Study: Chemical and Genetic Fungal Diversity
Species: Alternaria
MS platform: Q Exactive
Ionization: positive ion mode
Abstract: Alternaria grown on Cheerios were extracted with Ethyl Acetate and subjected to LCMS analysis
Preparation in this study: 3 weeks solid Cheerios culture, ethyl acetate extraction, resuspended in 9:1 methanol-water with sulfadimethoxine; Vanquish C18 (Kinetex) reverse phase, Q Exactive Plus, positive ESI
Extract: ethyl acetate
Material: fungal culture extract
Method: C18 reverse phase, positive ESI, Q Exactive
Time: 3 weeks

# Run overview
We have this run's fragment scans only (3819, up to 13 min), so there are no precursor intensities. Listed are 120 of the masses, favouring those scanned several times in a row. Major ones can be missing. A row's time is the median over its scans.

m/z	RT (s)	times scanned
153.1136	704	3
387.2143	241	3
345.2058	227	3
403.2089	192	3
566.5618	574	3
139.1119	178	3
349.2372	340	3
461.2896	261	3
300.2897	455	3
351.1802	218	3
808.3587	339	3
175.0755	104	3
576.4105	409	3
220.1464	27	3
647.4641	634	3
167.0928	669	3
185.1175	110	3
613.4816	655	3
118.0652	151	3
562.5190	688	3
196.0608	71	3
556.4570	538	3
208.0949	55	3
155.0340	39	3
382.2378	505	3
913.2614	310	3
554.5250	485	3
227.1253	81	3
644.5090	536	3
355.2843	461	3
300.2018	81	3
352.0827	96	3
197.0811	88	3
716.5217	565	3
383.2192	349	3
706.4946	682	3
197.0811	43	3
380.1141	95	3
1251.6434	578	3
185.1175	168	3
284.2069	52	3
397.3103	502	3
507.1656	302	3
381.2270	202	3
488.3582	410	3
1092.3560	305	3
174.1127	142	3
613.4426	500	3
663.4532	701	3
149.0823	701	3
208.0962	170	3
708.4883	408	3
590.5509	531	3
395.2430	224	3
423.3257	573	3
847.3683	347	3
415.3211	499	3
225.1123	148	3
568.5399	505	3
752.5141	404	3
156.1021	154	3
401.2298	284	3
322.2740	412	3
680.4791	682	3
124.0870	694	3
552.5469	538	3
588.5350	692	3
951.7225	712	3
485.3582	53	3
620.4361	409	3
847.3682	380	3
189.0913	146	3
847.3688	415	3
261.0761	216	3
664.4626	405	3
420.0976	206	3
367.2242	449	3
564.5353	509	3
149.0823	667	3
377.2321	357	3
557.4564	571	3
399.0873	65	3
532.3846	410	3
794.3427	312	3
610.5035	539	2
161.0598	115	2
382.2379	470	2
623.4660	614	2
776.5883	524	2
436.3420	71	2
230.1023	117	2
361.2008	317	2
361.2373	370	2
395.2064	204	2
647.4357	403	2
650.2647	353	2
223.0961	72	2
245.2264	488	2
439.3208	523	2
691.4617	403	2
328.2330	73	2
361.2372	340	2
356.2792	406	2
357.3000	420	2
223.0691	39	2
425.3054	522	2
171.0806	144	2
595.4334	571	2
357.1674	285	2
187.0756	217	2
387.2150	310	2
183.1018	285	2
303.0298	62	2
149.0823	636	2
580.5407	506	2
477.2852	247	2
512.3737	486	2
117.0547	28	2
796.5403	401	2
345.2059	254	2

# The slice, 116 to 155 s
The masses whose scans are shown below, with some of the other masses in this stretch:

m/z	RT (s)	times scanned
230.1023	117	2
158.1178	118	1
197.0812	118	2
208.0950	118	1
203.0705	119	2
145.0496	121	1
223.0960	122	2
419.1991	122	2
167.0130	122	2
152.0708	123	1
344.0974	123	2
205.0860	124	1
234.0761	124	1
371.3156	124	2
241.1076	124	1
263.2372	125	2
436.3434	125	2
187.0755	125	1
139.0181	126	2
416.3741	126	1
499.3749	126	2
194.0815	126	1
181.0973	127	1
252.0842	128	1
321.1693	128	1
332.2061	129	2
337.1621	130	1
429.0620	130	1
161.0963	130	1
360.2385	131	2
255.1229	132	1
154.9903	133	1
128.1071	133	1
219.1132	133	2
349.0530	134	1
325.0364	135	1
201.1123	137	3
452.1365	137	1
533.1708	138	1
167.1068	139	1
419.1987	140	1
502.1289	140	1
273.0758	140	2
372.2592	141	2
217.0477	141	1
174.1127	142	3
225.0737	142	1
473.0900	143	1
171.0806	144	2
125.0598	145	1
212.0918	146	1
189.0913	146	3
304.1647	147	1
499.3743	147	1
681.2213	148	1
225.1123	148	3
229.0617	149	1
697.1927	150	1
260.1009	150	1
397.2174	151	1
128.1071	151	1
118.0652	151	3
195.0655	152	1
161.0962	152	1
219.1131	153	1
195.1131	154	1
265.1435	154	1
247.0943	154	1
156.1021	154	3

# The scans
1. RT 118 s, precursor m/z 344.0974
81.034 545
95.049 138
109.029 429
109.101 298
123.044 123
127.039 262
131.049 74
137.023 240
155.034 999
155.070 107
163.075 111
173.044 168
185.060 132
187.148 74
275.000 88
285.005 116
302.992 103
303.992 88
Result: Ion C14H18NO9+, likely [M+NH4]+ of C14H14O9; structure open.
Annotated peaks: 185.060 C12H9O2+ | 173.044 C7H9O5+ | 163.075 C10H11O2+ | 155.070 C8H11O3+ | 155.034 C7H7O4+ | 137.023 C7H5O3+ | 131.049 C9H7O+ | 127.039 C6H7O3+ | 123.044 C7H7O2+ | 109.101 C8H13+ | 109.029 C6H5O2+ | 95.049 C6H7O+ | 81.034 C5H5O+

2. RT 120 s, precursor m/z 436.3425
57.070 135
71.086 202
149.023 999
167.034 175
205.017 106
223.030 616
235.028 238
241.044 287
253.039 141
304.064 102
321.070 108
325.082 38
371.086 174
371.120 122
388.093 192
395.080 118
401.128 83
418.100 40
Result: Composition C26H46NO4+; not identified further. Much of the strong signal is not assigned to this ion.

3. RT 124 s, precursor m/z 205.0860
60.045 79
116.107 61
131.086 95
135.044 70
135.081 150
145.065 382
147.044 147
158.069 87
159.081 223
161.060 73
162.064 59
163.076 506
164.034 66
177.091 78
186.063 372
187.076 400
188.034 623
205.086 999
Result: Composition C12H13O3+; not identified further. A better scan would help confirm this.
Annotated peaks: 205.086 C12H13O3+ (precursor) | 187.076 C12H11O2+ | 177.091 C11H13O2+ | 163.076 C10H11O2+ | 161.060 C10H9O2+ | 159.081 C11H11O+ | 147.044 C9H7O2+ | 145.065 C10H9O+ | 135.081 C9H11O+ | 135.044 C8H7O2+ | 131.086 C10H11+

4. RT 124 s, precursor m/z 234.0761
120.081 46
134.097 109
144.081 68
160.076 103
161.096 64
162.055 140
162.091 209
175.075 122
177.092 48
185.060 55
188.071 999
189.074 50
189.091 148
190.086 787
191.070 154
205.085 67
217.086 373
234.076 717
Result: Composition C12H12NO4+; not identified further. A better scan would help confirm this.
Annotated peaks: 234.076 C12H12NO4+ (precursor) | 191.070 C11H11O3+ | 190.086 C11H12NO2+ | 188.071 C11H10NO2+ | 175.075 C11H11O2+ | 162.091 C10H12NO+ | 162.055 C9H8NO2+ | 160.076 C10H10NO+ | 144.081 C10H10N+ | 134.097 C9H12N+ | 120.081 C8H10N+

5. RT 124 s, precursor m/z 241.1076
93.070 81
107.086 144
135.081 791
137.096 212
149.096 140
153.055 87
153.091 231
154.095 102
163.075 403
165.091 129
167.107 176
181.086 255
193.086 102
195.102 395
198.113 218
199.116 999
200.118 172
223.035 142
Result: Ion C12H17O5+, likely [M+H]+ of C12H16O5; structure open.
Annotated peaks: 195.102 C11H15O3+ | 193.086 C11H13O3+ | 181.086 C10H13O3+ | 167.107 C10H15O2+ | 165.091 C10H13O2+ | 163.075 C10H11O2+ | 153.091 C9H13O2+ | 153.055 C8H9O3+ | 149.096 C10H13O+ | 137.096 C9H13O+ | 135.081 C9H11O+ | 107.086 C8H11+ | 93.070 C7H9+

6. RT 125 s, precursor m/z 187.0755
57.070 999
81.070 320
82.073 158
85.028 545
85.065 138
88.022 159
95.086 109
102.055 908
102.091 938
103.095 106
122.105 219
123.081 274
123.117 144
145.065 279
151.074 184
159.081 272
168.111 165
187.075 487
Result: Best ion formula, uncertain: C12H11O2+.

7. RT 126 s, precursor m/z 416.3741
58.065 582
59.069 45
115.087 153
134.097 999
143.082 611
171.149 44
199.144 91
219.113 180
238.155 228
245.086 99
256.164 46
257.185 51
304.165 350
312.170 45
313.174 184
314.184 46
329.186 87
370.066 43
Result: Best ion formula, uncertain: C24H50NO4+. A better scan would help confirm this.

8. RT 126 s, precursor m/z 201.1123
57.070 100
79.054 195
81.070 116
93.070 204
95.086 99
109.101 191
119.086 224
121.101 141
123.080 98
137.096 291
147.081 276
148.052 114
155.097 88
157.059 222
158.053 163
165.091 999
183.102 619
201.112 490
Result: Composition C10H17O4+; not identified further.
Annotated peaks: 201.112 C10H17O4+ (precursor) | 183.102 C10H15O3+ | 165.091 C10H13O2+ | 147.081 C10H11O+ | 137.096 C9H13O+ | 123.080 C8H11O+ | 119.086 C9H11+ | 109.101 C8H13+ | 95.086 C7H11+ | 93.070 C7H9+ | 81.070 C6H9+ | 79.054 C6H7+ | 57.070 C4H9+

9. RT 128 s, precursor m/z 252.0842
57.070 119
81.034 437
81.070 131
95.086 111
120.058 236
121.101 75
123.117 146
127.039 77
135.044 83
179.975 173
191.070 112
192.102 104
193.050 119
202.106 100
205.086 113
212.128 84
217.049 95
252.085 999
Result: Composition C10H15NNaO5+; not identified further. Another ion of the same compound would help confirm this.
Annotated peaks: 252.085 C10H15NNaO5+ (precursor) | 193.050 C10H9O4+ | 135.044 C8H7O2+ | 127.039 C6H7O3+ | 120.058 C8H8O+• | 95.086 C7H11+ | 81.070 C6H9+ | 81.034 C5H5O+ | 57.070 C4H9+

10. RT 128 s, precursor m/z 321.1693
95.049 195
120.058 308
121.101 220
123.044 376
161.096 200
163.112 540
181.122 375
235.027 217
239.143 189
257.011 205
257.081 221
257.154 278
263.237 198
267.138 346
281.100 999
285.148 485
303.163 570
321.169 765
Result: Best ion formula, uncertain: C18H25O5+.
Annotated peaks: 321.169 C18H25O5+ (precursor) | 285.148 C18H21O3+ | 267.138 C18H19O2+ | 257.154 C17H21O2+ | 239.143 C17H19O+ | 181.122 C11H17O2+ | 163.112 C11H15O+ | 161.096 C11H13O+ | 123.044 C7H7O2+ | 120.058 C8H8O+• | 95.049 C6H7O+
Chance of each structure for C18H24O5 [M+H]+: Tricycloalternarene a, CC(CCC(=O)O)C1=CCC2(C)OC3=C(CC12)C(=O)C(O)CC3, p=0.06 | a Zearalenol, CC1CCCC(O)CCCC=Cc2cc(O)cc(O)c2C(=O)O1, p=0.05 | other, p=0.89

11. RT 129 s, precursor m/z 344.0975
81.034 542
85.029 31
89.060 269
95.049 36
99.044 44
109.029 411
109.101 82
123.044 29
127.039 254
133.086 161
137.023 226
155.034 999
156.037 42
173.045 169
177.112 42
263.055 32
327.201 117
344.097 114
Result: Composition C14H18NO9+; not identified further.
Annotated peaks: 344.097 C14H18NO9+ (precursor) | 173.045 C7H9O5+ | 155.034 C7H7O4+ | 137.023 C7H5O3+ | 133.086 C6H13O3+ | 127.039 C6H7O3+ | 109.101 C8H13+ | 109.029 C6H5O2+ | 99.044 C5H7O2+ | 89.060 C4H9O2+ | 81.034 C5H5O+

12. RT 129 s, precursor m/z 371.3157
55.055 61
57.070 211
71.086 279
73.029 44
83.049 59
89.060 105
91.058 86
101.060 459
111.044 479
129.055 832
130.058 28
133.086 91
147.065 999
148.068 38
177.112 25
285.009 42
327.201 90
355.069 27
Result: Formula C22H42O4, ion [M+H]+. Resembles Di(2-ethylhexyl) adipate (C(CC)(CCCC)COC(=O)CCCCC(=O)OCC(CC)CCCC) but not peak for peak; possibly an isomer.
Annotated peaks: 147.065 C6H11O4+ | 129.055 C6H9O3+ | 111.044 C6H7O2+ | 101.060 C5H9O2+ | 71.086 C5H11+ | 57.070 C4H9+ | 55.055 C4H7+

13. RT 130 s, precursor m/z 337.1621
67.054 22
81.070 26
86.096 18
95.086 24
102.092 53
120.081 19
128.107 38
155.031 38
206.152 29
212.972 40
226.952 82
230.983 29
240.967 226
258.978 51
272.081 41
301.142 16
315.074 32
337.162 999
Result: Best ion formula, uncertain: C16H26NaO6+. Another ion of the same compound would help confirm this.

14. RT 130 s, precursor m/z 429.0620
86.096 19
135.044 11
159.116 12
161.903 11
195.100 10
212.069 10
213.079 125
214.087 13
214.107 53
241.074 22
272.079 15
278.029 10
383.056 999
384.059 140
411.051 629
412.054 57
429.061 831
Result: Losses from the precursor: H2O to 411.051, CH2O2 to 383.056.

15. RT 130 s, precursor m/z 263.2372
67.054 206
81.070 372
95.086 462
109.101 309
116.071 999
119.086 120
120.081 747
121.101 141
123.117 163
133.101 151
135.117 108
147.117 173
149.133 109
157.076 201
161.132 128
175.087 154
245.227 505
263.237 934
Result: Losses from the precursor: H2O to 245.227. Small ions: 161.132 C12H17+, 149.133 C11H17+, 147.117 C11H15+, 135.117 C10H15+, 133.101 C10H13+, 123.117 C9H15+, 119.086 C9H11+, 109.101 C8H13+, 95.086 C7H11+, 81.070 C6H9+, 67.054 C5H7+.

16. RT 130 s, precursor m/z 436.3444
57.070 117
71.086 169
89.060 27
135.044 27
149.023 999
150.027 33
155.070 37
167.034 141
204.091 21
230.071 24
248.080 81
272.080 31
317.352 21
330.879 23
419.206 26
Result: Ion C26H46NO4+, likely [M+NH4]+ of C26H42O4; structure open. Class: Benzene and substituted derivatives.
Annotated peaks: 167.034 C8H7O4+ | 149.023 C8H5O3+ | 71.086 C5H11+ | 57.070 C4H9+
Chance of each structure for C26H42O4 [M+NH4]+: Dinonyl phthalate, CCCCCCCCCOC(=O)c1ccccc1C(=O)OCCCCCCCCC, p=0.11 | Octyl decyl phthalate, CCCCCCCCCCOC(=O)c1ccccc1C(=O)OCCCCCCCC, p=0.05 | 1-O-heptyl 2-O-undecyl benzene-1,2-dicarboxylate, CCCCCCCCCCCOC(=O)c1ccccc1C(=O)OCCCCCCC, p=0.04 | bis(2-ethylheptyl) benzene-1,2-dicarboxylate, CCCCCC(CC)COC(=O)c1ccccc1C(=O)OCC(CC)CCCCC, p=0.03 | other, p=0.77

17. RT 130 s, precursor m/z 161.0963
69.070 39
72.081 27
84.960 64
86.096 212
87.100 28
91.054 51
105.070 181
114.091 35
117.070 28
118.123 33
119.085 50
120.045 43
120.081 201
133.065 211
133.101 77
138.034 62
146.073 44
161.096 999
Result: Losses from the precursor: CO to 133.101, C2H4 to 133.065, C2H2O to 119.085. Small ions: 133.101 C10H13+, 120.081 C8H10N+, 119.085 C9H11+, 117.070 C9H9+, 105.070 C8H9+, 91.054 C7H7+, 86.096 C5H12N+, 69.070 C5H9+. Possible markers: 120.081 (phenylalanine immonium), 91.054 (benzyl or tropylium), 86.096 (leucine or isoleucine immonium).

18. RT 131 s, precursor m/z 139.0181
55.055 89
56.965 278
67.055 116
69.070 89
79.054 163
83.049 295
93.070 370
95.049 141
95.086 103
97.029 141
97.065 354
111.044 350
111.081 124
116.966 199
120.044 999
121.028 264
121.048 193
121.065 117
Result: No annotation.

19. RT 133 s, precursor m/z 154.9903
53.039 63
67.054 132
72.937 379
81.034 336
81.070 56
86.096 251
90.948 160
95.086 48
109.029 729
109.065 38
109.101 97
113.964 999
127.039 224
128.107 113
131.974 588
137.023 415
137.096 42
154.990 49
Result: Likely iron adduct ion: FeC4H7N2O+.

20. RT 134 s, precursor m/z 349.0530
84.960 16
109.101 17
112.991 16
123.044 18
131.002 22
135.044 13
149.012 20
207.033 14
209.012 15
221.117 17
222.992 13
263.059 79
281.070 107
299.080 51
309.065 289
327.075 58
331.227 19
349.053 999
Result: Best ion formula, uncertain: C14H14NaO9+. Another ion of the same compound would help confirm this.

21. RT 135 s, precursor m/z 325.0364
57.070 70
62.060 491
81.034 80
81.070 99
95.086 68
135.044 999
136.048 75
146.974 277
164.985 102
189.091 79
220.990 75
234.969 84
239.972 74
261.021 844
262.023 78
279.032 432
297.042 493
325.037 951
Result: Likely metal adduct ion.

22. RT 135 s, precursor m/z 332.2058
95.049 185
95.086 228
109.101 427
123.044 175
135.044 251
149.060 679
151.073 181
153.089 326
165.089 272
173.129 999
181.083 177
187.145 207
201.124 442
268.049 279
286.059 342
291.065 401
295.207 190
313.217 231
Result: Best ion formula, uncertain: C16H30NO6+. A better scan would help confirm this.

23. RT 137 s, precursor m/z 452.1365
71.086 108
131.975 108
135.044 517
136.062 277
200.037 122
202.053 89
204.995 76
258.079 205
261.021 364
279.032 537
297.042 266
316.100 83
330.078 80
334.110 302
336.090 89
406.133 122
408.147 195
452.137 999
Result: Losses from the precursor: CO2 to 408.147. Small ions: 136.062 C5H6N5+, 71.086 C5H11+. Possible markers: 136.062 (protonated adenine).

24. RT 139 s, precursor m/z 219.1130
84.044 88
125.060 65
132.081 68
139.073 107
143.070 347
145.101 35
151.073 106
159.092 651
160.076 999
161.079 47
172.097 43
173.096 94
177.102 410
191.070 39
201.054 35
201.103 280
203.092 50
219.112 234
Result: Ion C12H15N2O2+, likely [M+H]+ of C12H14N2O2; structure open.
Annotated peaks: 219.112 C12H15N2O2+ (precursor) | 201.103 C12H13N2O+ | 177.102 C10H13N2O+ | 160.076 C10H10NO+ | 159.092 C10H11N2+ | 132.081 C9H10N+ | 125.060 C7H9O2+ | 84.044 C4H6NO+

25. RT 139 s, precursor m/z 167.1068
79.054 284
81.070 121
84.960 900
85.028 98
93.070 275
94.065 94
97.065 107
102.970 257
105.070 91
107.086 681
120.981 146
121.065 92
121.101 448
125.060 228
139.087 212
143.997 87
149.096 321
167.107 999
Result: Composition C10H15O2+; not identified further.
Annotated peaks: 167.107 C10H15O2+ (precursor) | 149.096 C10H13O+ | 125.060 C7H9O2+ | 121.065 C8H9O+ | 107.086 C8H11+ | 105.070 C8H9+ | 97.065 C6H9O+ | 93.070 C7H9+ | 85.028 C4H5O2+ | 81.070 C6H9+ | 79.054 C6H7+

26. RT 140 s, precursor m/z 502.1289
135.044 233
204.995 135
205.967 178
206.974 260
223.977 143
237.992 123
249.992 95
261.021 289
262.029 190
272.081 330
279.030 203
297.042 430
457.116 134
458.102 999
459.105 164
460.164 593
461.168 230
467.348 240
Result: Likely iron adduct ion: FeC16H34N2O10S+.

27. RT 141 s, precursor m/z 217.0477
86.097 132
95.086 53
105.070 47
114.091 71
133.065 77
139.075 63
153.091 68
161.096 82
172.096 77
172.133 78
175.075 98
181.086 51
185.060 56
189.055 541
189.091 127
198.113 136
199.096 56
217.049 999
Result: Small ions: 105.070 C8H9+.

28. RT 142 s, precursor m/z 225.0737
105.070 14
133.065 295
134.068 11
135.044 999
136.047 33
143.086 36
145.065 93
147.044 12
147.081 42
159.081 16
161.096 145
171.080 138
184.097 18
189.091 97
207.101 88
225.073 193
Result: Ion C9H14NaO5+, likely [M+Na]+ of C9H14O5; structure open. A better scan would help confirm this.
Annotated peaks: 225.073 C9H14NaO5+ (precursor) | 135.044 C8H7O2+ | 133.065 C9H9O+

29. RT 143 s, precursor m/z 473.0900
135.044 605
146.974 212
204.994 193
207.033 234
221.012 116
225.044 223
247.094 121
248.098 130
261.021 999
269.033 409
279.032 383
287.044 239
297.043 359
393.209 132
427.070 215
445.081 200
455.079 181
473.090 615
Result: Likely calcium adduct ion: CaC17H25N2O9S+.

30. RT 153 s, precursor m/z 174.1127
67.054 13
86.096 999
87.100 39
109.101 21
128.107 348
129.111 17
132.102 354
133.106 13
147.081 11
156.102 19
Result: [M+H]+ of N-acetyl-l-leucine (C8H15NO3); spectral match. C(=O)(O)C(CC(C)C)NC(C)=O Ambiguous: N-Acetyl-D-allo-isoleucine (CCC(C)C(N=C(C)O)C(=O)O) fits too.
Annotated peaks: 156.102 C8H14NO2+ | 132.102 C6H14NO2+ | 128.107 C7H14NO+ | 86.096 C5H12N+

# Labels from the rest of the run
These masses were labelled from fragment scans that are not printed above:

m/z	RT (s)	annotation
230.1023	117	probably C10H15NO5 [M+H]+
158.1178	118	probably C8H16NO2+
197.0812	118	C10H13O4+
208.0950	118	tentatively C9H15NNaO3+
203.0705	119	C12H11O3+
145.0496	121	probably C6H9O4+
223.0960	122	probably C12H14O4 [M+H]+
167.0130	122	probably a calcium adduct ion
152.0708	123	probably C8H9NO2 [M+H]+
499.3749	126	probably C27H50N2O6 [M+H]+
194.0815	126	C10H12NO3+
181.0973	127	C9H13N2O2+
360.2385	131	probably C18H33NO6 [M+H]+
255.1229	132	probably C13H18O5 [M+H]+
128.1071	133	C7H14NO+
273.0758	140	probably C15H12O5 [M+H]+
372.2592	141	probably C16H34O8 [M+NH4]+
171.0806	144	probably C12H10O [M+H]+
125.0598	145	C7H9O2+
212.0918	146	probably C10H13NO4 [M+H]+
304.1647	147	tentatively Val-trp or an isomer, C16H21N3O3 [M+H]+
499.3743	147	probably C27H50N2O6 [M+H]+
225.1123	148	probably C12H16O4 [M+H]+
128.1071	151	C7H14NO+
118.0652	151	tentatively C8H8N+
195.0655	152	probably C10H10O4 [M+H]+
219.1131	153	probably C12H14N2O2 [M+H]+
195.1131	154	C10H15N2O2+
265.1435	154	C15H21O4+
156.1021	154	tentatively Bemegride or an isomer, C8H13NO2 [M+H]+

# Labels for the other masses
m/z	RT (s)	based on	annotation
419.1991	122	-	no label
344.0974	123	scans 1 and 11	probably C14H14O9 [M+NH4]+
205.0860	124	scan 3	probably C12H13O3+
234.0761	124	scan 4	probably C12H12NO4+
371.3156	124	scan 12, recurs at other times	tentatively Di(2-ethylhexyl) adipate or an isomer, C22H42O4 [M+H]+, usually a lab contaminant (perhaps background, or a peak's tail)
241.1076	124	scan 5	probably C12H16O5 [M+H]+
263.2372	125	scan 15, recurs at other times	no label (perhaps background, or a peak's tail)
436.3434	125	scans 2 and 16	probably C26H42O4 [M+NH4]+
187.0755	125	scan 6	tentatively C12H11O2+
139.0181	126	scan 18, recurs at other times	no label (perhaps background, or a peak's tail)
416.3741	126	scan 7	tentatively C24H50NO4+
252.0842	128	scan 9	probably C10H15NNaO5+
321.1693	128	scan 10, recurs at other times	tentatively C18H25O5+ (perhaps background, or a peak's tail)
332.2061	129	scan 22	tentatively C16H30NO6+
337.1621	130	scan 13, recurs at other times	tentatively C16H26NaO6+ (perhaps background, or a peak's tail)
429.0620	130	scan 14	no label
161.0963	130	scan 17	no label
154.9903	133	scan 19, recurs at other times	probably an iron adduct ion (perhaps background, or a peak's tail)
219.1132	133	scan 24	probably C12H14N2O2 [M+H]+
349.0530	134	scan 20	tentatively C14H14NaO9+
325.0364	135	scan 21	probably a metal adduct ion
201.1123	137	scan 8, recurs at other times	C10H17O4+ (perhaps background, or a peak's tail)
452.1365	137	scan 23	no label
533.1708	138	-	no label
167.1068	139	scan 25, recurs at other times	C10H15O2+ (perhaps background, or a peak's tail)
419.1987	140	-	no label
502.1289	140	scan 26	probably an iron adduct ion
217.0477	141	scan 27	no label
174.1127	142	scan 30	putatively N-acetyl-l-leucine or an isomer, C8H15NO3 [M+H]+
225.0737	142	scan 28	probably C9H14O5 [M+Na]+
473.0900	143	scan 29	probably a calcium adduct ion
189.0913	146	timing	probably [M+H-2H2O]+ of the molecule that gives 225.1123 (C12H16O4)
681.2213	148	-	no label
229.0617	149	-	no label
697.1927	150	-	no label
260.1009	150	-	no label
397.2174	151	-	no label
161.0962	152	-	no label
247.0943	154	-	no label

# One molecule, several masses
- At 148 s, 2 masses probably come from one molecule, C12H16O4: 225.1123 [M+H]+ and 189.0913 [M+H-2H2O]+.